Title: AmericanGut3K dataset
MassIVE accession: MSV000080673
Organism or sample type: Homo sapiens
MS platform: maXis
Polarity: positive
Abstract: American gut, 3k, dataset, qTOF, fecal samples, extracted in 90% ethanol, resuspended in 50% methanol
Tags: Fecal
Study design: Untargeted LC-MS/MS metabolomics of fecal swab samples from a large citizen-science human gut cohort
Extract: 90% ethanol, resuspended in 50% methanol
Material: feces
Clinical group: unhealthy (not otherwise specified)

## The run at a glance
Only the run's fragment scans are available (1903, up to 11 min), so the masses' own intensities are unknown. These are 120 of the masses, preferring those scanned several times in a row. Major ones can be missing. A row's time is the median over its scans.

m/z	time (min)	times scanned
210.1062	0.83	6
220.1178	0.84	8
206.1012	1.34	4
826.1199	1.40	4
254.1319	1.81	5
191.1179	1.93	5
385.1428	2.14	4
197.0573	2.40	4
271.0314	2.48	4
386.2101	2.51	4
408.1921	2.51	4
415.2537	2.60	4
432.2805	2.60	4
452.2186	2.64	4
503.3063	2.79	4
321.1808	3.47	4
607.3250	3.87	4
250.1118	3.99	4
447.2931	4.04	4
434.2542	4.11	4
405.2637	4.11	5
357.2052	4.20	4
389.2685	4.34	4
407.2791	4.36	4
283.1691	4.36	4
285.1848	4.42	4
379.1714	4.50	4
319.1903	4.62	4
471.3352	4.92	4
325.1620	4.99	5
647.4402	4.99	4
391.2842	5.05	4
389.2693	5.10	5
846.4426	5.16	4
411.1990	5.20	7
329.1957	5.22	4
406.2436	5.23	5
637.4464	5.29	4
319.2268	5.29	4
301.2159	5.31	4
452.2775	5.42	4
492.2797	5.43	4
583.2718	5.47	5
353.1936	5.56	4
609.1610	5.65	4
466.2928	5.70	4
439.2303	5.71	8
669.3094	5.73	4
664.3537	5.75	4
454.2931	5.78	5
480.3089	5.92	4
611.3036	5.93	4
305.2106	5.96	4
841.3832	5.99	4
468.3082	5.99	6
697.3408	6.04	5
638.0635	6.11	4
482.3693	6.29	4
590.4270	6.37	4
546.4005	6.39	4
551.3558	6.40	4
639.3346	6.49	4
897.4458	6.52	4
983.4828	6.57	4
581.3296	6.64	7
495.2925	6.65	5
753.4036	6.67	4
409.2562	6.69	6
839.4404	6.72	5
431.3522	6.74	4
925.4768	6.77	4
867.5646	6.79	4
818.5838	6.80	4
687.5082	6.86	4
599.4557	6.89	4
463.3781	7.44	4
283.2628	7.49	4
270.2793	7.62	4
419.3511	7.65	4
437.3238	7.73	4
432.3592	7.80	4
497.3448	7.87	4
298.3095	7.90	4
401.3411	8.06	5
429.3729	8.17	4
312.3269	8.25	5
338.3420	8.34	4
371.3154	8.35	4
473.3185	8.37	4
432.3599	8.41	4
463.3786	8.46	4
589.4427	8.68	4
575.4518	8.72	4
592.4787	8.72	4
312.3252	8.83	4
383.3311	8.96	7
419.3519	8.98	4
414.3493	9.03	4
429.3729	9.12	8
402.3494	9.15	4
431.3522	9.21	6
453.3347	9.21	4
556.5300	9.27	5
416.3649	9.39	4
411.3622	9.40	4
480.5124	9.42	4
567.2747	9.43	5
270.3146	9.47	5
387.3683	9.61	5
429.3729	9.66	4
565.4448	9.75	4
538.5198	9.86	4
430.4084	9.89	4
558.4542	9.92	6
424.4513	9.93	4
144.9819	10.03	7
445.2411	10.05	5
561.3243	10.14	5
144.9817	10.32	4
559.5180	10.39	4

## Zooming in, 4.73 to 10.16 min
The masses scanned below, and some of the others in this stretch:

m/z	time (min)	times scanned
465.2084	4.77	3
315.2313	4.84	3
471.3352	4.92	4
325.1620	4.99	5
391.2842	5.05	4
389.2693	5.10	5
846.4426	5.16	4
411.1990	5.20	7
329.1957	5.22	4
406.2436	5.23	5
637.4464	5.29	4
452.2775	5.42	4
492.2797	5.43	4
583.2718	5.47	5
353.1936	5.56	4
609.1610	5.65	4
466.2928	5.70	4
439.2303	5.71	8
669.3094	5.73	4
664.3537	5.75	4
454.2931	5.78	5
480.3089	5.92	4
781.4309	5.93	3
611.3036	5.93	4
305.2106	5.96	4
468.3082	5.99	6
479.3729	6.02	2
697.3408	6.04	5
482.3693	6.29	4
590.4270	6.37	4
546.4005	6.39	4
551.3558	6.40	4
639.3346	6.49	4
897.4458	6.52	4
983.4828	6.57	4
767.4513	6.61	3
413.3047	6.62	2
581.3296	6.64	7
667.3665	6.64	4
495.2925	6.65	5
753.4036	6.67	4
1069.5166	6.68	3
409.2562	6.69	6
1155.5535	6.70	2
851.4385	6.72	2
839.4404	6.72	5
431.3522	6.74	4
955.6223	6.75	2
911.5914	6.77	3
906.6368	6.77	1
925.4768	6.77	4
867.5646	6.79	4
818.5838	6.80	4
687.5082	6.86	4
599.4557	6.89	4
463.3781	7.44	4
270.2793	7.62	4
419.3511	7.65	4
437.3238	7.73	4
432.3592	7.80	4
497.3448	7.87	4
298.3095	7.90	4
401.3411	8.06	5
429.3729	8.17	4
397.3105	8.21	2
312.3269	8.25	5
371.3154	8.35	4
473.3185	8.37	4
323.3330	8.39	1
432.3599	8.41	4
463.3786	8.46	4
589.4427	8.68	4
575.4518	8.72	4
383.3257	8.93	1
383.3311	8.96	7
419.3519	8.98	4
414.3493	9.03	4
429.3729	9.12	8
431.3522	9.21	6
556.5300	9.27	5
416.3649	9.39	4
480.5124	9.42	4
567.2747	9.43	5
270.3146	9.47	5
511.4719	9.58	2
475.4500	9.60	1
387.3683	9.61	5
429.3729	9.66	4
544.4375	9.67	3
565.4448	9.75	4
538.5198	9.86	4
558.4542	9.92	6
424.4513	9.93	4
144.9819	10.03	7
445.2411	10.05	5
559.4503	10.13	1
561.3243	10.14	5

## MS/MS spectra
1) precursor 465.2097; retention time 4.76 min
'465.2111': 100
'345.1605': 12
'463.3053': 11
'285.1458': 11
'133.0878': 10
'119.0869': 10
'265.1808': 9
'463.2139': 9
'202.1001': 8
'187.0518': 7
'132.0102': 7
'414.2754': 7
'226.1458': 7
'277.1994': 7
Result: Ion formula probably C22H34NaO9+. This scan alone may not settle the call.

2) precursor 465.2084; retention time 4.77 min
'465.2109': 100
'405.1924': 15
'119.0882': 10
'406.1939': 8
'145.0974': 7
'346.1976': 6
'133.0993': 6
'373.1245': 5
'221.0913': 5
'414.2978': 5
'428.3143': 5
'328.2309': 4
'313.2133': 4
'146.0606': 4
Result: Ion formula probably C22H34NaO9+. This scan alone may not settle the call.

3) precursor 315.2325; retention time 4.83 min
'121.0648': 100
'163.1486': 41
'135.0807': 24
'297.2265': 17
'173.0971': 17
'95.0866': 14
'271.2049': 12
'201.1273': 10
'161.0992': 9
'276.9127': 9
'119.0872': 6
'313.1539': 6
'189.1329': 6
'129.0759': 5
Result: Ion formula C21H31O2+; adduct and structure open. This scan alone may not settle the call.
Peak assignments: 271.2049 = C19H27O+ (C2H4O lost); 201.1273 = C14H17O+ (C7H14O lost); 163.1486 = C12H19+ (C9H12O2 lost); 135.0807 = C9H11O+ (C12H20O lost); 121.0648 = C8H9O+ (C13H22O lost)

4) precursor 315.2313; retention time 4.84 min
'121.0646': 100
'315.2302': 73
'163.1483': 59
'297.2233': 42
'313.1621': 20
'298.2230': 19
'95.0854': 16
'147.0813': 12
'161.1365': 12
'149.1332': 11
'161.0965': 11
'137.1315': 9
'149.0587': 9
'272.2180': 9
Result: Likely formula C21H30O2 ([M+H]+, ion C21H31O2+). This scan alone may not settle the call.
Peak assignments: 315.2302 = C21H31O2+ precursor; 163.1483 = C12H19+ (C9H12O2 lost); 161.0965 = C11H13O+ (C10H18O lost); 149.0587 = C9H9O2+ (C12H22 lost); 137.1315 = C10H17+ (C11H14O2 lost); 121.0646 = C8H9O+ (C13H22O lost); 95.0854 = C7H11+
Structure candidates for C21H30O2 [M+H]+, most likely first: 0.08 CC12CCC3C(CCC4Cc5occc5CC43C)C1CCC2O; 0.06 3-Methoxy-19-nor-17alpha-pregna-1,3,5(10)-trien-17beta-ol, CCC1(O)CCC2C3CCc4cc(OC)ccc4C3CCC21C; 0.04 CC12C=CC(=O)C=C1CCC1C2CCC2(C)C(CCO)CCC12 (in silico); 0.82 none of these

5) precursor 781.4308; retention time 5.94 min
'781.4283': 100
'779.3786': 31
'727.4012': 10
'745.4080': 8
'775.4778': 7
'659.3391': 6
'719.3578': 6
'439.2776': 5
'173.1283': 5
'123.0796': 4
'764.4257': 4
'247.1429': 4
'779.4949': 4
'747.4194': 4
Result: Mass differences fit 2 H2O to 745.4080, 3 H2O to 727.4012. No formula scored well. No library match.

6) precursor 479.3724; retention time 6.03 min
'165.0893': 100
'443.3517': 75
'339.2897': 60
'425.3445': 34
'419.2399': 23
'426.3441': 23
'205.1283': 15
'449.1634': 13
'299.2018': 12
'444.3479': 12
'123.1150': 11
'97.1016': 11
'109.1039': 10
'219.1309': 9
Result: Ion formula C29H51O5+; adduct and structure open. This scan alone may not settle the call.

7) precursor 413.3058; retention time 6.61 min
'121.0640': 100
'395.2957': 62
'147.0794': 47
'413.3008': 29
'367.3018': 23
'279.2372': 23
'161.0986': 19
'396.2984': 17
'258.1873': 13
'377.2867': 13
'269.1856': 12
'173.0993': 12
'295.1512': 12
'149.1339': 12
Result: Ion formula probably C27H41O3+. This scan alone may not settle the call.
Peak assignments: 395.2957 = C27H39O2+ (H2O lost); 147.0794 = C10H11O+; 121.0640 = C8H9O+

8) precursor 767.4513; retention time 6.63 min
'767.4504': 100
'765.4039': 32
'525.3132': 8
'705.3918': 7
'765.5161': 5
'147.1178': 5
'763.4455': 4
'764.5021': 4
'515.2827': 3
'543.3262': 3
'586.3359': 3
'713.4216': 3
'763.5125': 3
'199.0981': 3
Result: Ion formula probably C36H72KO14+. Another ion of the same compound would help confirm this.

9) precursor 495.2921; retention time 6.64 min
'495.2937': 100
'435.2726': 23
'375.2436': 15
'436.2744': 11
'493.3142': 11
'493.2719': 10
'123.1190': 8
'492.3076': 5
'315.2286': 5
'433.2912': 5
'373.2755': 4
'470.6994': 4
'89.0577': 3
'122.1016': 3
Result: Ion formula probably C25H44NaO8+.

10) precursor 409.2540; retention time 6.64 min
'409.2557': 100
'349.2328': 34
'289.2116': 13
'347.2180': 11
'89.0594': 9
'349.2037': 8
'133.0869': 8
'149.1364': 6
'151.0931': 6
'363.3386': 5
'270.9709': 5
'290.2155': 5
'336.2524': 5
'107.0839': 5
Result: Ion formula probably C21H38NaO6+. This scan alone may not settle the call.
Peak assignments: 409.2557 = C21H38NaO6+ precursor; 349.2328 = C19H34NaO4+ (C2H4O2 lost); 347.2180 = C19H32NaO4+ (C2H6O2 lost); 289.2116 = C17H30NaO2+ (C4H8O4 lost)

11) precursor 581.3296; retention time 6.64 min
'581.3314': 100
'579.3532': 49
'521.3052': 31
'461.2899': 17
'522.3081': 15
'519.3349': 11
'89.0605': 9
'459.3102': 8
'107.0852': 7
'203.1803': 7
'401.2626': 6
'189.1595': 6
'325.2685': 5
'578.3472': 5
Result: Ion formula probably C31H49O10+. This scan alone may not settle the call.

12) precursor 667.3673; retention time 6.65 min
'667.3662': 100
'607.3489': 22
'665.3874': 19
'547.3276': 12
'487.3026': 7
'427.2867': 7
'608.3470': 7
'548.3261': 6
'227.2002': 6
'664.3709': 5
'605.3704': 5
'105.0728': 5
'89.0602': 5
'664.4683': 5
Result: Mass differences fit C6H12O6 to 487.3026. By mass alone: 89.0602 C4H9O2+. Commonly read as 89.0602 (polyethylene glycol unit), though other structures fit. No formula scored well. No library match.

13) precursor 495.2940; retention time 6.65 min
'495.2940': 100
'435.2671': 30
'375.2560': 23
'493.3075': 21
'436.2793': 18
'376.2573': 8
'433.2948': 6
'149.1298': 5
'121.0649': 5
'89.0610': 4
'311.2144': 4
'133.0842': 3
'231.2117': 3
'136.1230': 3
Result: Ion formula probably C25H44NaO8+. This scan alone may not settle the call.

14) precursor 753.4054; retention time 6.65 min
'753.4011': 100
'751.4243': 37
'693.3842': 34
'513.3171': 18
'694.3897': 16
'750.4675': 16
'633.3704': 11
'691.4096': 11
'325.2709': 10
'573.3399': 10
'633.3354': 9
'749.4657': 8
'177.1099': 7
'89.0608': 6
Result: Mass differences fit C2H4O2 to 693.3842, C6H12O6 to 573.3399. No formula scored well. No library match.

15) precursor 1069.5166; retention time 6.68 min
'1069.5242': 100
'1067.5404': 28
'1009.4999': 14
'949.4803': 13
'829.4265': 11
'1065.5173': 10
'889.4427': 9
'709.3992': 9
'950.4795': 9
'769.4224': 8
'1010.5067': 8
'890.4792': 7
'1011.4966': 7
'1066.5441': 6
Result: Ion formula probably C51H82NaO22+.
Peak assignments: 1069.5242 = C51H82NaO22+ precursor; 829.4265 = C34H69O22+

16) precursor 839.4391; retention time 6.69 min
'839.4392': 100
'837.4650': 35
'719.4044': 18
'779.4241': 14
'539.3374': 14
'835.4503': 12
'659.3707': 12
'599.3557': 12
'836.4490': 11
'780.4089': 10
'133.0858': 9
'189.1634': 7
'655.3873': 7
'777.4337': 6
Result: Ion formula probably C41H68NaO16+. This scan alone may not settle the call.

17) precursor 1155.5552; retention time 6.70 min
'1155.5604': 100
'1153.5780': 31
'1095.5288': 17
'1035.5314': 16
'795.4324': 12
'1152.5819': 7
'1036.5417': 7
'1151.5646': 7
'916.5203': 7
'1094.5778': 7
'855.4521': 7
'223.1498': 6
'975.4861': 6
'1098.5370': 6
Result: Ion formula probably C55H88NaO24+.
Peak assignments: 1155.5604 = C55H88NaO24+ precursor; 1095.5288 = C53H84NaO22+ (C2H4O2 lost); 975.4861 = C49H76NaO18+ (C6H12O6 lost)

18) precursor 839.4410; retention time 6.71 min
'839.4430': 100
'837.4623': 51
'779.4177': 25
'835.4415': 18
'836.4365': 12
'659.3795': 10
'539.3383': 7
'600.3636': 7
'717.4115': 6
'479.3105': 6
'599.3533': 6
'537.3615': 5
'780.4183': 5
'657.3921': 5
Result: Ion formula probably C41H68NaO16+. This scan alone may not settle the call.

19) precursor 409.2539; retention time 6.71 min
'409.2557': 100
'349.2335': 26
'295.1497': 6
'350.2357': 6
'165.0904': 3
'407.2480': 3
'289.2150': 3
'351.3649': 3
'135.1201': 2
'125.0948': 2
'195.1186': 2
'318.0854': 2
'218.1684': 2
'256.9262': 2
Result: Ion formula probably C21H38NaO6+. This scan alone may not settle the call.
Peak assignments: 409.2557 = C21H38NaO6+ precursor; 349.2335 = C19H34NaO4+ (C2H4O2 lost); 295.1497 = C14H24NaO5+ (C7H14O lost); 165.0904 = C10H13O2+; 125.0948 = C8H13O+

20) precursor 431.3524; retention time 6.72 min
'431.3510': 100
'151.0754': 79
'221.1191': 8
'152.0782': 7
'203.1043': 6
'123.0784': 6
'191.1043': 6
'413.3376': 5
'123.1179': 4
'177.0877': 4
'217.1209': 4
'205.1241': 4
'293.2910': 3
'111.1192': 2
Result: Ion formula C28H47O3+; adduct and structure open. This scan alone may not settle the call.
Peak assignments: 431.3510 = C28H47O3+ precursor; 217.1209 = C14H17O2+; 151.0754 = C9H11O2+

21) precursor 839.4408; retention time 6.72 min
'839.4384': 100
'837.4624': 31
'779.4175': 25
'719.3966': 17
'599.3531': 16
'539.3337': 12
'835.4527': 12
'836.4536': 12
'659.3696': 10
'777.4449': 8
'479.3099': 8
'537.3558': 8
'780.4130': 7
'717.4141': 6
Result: Ion formula probably C41H68NaO16+. This scan alone may not settle the call.
Peak assignments: 839.4384 = C41H68NaO16+ precursor; 779.4175 = C39H64NaO14+ (C2H4O2 lost); 717.4141 = C38H62NaO11+ (C3H6O5 lost); 599.3531 = C33H52NaO8+; 539.3337 = C31H48NaO6+; 537.3558 = C32H50NaO5+; 479.3099 = C29H44NaO4+

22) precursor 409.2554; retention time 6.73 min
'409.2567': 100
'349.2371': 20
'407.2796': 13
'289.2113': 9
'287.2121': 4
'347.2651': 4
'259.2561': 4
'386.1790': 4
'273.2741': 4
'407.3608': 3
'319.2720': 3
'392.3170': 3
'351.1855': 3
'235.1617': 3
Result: Ion formula probably C21H38NaO6+.

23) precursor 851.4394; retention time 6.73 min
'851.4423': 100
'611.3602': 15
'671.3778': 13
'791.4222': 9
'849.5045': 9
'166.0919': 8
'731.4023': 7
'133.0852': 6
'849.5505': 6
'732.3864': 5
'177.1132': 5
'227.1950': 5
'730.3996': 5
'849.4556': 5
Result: Ion formula probably C42H68NaO16+.
Peak assignments: 851.4423 = C42H68NaO16+ precursor; 791.4222 = C42H63O14+; 731.4023 = C40H59O12+; 671.3778 = C36H56NaO10+ (C6H12O6 lost); 133.0852 = C6H13O3+

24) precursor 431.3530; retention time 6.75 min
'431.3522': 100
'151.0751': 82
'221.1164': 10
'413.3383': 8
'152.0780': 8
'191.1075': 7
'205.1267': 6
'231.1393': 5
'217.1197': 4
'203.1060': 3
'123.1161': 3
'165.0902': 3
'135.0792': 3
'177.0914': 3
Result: Likely formula C28H46O3 ([M+H]+, ion C28H47O3+).
Peak assignments: 431.3522 = C28H47O3+ precursor; 413.3383 = C28H45O2+ (H2O lost); 221.1164 = C13H17O3+; 151.0751 = C9H11O2+
Structure candidates for C28H46O3 [M+H]+, most likely first: 0.08 Cc1c(O)cc2c(c1C)OC(C)(C(=O)CCC(C)CCCC(C)CCCC(C)C)CC2 (in silico); 0.04 Cc1c(O)cc2c(c1C)OC(C)(CCCC(C)CCCC(C)CCCC(C)C)CC2=O; 0.88 none of these

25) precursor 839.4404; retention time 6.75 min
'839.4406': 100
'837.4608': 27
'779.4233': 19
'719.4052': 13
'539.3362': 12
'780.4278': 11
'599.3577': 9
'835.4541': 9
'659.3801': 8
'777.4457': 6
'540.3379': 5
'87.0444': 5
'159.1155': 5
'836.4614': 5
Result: Ion formula probably C41H68NaO16+. This scan alone may not settle the call.
Peak assignments: 839.4406 = C41H68NaO16+ precursor; 779.4233 = C41H63O14+; 659.3801 = C30H59O15+ (C11H9NaO lost); 599.3577 = C33H52NaO8+; 539.3362 = C31H48NaO6+; 159.1155 = C12H15+; 87.0444 = C4H7O2+

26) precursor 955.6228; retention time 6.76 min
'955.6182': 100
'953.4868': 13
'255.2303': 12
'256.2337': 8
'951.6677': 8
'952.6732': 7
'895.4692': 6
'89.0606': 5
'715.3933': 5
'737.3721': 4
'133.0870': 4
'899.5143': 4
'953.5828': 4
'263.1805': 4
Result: Ion formula probably C46H92NaO18+. Another ion of the same compound would help confirm this.

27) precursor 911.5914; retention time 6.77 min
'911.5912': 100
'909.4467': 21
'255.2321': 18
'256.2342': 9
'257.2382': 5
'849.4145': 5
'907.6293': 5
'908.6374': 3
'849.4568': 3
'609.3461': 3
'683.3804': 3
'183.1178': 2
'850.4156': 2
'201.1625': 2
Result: Ion formula probably C62H80NaO4+. Another ion of the same compound would help confirm this.

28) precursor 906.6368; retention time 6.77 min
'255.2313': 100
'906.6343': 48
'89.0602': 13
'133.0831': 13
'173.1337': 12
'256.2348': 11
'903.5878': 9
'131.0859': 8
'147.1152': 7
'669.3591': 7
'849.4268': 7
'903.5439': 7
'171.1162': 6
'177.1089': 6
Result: Likely CCCCCCCCCCCCCC(=O)OCCOCCOCCOCCOCCOCCOCCOCCOCCOCCOCCOCCOCCOCCOCCO or a close isomer (C44H88O17, [M+NH4]+). This scan alone may not settle the call.
Peak assignments: 906.6343 = C44H92NO17+ precursor; 255.2313 = C16H31O2+; 171.1162 = C13H15+; 131.0859 = C10H11+; 89.0602 = C4H9O2+

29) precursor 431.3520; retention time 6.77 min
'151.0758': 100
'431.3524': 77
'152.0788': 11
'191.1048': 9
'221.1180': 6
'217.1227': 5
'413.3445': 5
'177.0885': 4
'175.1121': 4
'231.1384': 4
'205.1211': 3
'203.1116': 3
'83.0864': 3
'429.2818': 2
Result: Likely formula C28H46O3 ([M+H]+, ion C28H47O3+).
Peak assignments: 431.3524 = C28H47O3+ precursor; 221.1180 = C13H17O3+; 217.1227 = C14H17O2+; 151.0758 = C9H11O2+
Structure candidates for C28H46O3 [M+H]+, most likely first: 0.08 Cc1c(O)cc2c(c1C)OC(C)(C(=O)CCC(C)CCCC(C)CCCC(C)C)CC2 (in silico); 0.04 Cc1c(O)cc2c(c1C)OC(C)(CCCC(C)CCCC(C)CCCC(C)C)CC2=O; 0.88 none of these

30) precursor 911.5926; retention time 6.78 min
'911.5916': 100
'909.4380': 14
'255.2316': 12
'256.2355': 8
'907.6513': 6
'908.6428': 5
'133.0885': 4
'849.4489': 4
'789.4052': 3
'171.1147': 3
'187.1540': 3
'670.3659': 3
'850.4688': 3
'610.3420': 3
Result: Comes out with scan 28, and together they fit one molecule, C44H88O17, as [M+NH4]+ there and [M+Na]+ here. From this scan alone: Ion formula probably C62H80NaO4+. Another ion of the same compound would help confirm this.

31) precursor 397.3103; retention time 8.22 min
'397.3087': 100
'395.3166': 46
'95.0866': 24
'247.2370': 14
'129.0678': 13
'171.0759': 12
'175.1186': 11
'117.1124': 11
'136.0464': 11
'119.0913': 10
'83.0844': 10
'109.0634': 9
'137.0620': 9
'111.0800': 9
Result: Ion formula probably C27H41O2+.

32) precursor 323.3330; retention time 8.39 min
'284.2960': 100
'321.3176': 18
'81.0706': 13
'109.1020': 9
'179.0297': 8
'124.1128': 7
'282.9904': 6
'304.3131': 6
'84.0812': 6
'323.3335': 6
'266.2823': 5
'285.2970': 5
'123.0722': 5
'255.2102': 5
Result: By mass alone: 84.0812 C5H10N+, 81.0706 C6H9+. No formula scored well. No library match.

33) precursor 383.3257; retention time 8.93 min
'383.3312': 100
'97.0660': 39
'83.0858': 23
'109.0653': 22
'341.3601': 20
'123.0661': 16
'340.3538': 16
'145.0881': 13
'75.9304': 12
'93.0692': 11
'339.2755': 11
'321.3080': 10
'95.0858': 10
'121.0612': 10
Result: By mass alone: 109.0653 C7H9O+, 95.0858 C7H11+, 93.0692 C7H9+, 83.0858 C6H11+. No formula scored well. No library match.

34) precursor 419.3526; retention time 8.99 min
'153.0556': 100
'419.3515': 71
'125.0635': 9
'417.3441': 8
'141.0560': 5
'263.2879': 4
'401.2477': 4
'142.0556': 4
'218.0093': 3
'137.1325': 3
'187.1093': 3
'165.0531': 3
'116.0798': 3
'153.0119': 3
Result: Ion formula probably C27H47O3+. This scan alone may not settle the call.

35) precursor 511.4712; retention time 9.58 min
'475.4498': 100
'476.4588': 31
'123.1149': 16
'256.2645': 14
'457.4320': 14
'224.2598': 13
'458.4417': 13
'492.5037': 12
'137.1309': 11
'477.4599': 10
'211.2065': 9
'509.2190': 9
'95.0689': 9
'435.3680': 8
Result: Ion formula probably C32H63O4+.
Peak assignments: 475.4498 = C32H59O2+ (2 H2O lost); 211.2065 = C14H27O+

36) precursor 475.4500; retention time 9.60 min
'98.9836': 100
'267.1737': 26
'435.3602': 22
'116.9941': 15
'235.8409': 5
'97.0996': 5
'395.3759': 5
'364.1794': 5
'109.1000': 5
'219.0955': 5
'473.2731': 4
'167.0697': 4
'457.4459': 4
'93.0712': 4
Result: Ion formula probably C32H59O2+. May be an in-source fragment. Some main peaks are unassigned, so the spectrum may be mixed.

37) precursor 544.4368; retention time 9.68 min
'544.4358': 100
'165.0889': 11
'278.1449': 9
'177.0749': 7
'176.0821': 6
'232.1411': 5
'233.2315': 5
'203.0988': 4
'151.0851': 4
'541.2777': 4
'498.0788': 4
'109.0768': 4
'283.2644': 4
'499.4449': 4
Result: Ion formula probably C34H58NO4+. This scan alone may not settle the call.

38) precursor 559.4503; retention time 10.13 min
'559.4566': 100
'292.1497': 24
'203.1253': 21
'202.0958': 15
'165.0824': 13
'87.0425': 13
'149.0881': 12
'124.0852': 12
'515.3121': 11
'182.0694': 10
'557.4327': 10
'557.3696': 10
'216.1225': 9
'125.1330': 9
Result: By mass alone: 125.1330 C9H17+. No formula scored well. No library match.

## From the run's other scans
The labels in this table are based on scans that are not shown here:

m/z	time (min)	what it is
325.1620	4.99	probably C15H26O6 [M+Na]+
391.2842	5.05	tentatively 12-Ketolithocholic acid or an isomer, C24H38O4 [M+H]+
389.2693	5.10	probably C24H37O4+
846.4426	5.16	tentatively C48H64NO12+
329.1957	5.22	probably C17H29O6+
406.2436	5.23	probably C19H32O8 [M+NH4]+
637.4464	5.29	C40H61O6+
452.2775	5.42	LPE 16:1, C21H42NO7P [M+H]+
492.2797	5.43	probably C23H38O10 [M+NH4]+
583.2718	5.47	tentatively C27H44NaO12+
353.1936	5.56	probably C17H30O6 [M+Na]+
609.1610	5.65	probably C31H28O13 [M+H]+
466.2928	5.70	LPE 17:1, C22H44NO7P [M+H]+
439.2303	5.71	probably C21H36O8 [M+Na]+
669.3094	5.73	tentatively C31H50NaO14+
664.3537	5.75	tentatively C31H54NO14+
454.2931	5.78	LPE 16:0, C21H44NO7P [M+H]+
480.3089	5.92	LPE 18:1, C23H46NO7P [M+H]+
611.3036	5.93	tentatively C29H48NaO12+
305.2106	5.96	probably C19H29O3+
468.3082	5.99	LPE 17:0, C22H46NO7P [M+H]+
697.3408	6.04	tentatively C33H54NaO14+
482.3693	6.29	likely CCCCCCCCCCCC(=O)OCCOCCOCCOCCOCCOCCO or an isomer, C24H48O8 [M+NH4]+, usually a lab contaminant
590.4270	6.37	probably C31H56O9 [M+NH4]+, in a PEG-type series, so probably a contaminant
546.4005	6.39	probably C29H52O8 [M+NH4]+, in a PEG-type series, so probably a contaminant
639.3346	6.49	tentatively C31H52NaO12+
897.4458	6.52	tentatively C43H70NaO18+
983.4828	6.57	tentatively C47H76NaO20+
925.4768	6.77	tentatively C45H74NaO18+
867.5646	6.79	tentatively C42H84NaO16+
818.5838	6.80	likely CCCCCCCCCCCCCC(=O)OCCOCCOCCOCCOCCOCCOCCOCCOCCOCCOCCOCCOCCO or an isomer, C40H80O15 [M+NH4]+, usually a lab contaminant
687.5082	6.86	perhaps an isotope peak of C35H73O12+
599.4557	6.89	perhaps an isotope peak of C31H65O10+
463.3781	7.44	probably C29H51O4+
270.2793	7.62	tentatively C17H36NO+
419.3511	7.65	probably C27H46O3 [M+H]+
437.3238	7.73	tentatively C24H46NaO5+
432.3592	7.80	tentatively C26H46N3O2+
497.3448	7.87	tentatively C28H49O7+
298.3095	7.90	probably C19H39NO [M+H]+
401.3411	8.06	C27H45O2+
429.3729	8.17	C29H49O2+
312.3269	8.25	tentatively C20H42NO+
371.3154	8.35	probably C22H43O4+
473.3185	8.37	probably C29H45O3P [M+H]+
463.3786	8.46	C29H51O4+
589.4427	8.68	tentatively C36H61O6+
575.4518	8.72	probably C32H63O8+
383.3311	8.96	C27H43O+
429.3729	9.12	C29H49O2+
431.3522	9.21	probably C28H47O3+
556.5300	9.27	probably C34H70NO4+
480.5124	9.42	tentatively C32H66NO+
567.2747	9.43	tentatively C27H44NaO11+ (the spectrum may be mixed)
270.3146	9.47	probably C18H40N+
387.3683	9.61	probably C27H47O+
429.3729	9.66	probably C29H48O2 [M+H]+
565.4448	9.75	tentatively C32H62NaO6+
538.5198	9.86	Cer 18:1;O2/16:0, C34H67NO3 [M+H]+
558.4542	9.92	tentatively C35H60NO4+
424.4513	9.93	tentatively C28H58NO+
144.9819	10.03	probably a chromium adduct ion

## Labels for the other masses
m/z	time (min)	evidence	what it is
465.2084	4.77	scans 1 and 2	tentatively C22H34NaO9+
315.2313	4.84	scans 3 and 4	probably C21H30O2 [M+H]+
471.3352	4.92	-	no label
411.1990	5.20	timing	probably [M+Na]+ of the molecule that gives 406.2436 (C19H32O8)
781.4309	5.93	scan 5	no label
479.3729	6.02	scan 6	probably C29H51O5+
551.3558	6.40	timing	probably [M+Na]+ of the molecule that gives 546.4005 (C29H52O8), in a PEG-type series, so probably a contaminant
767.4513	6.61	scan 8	tentatively C36H72KO14+
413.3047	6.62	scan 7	tentatively C27H41O3+
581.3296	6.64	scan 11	tentatively C31H49O10+
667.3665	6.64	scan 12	no label
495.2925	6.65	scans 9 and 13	tentatively C25H44NaO8+
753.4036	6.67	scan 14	no label
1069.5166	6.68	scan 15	tentatively C51H82NaO22+
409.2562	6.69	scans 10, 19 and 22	tentatively C21H38NaO6+
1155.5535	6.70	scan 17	tentatively C55H88NaO24+
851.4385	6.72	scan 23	tentatively C42H68NaO16+
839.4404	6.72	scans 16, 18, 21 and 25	tentatively C41H68NaO16+
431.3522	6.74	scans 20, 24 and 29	probably C28H46O3 [M+H]+
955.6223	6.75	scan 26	tentatively C46H92NaO18+
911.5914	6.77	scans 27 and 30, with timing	tentatively C62H80NaO4+, though it may just be [M+Na]+ of the molecule that gives 906.6368 (C44H88O17), usually a lab contaminant
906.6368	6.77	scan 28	likely CCCCCCCCCCCCCC(=O)OCCOCCOCCOCCOCCOCCOCCOCCOCCOCCOCCOCCOCCOCCOCCO or an isomer, C44H88O17 [M+NH4]+, usually a lab contaminant
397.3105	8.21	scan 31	tentatively C27H41O2+
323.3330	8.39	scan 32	no label
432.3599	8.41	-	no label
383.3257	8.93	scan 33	no label
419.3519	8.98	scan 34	tentatively C27H47O3+
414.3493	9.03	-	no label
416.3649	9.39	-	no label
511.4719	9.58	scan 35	tentatively C32H63O4+
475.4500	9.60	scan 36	tentatively C32H59O2+ (the spectrum may be mixed)
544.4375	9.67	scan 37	tentatively C34H58NO4+
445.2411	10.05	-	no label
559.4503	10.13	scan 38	no label
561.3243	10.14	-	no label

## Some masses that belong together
- At 5.23 min, 2 masses probably come from one molecule, C19H32O8: 406.2436 [M+NH4]+ and 411.1990 [M+Na]+.
- At 6.39 min, 2 masses probably come from one molecule, C29H52O8, in a PEG-type series, so probably a contaminant: 546.4005 [M+NH4]+ and 551.3558 [M+Na]+.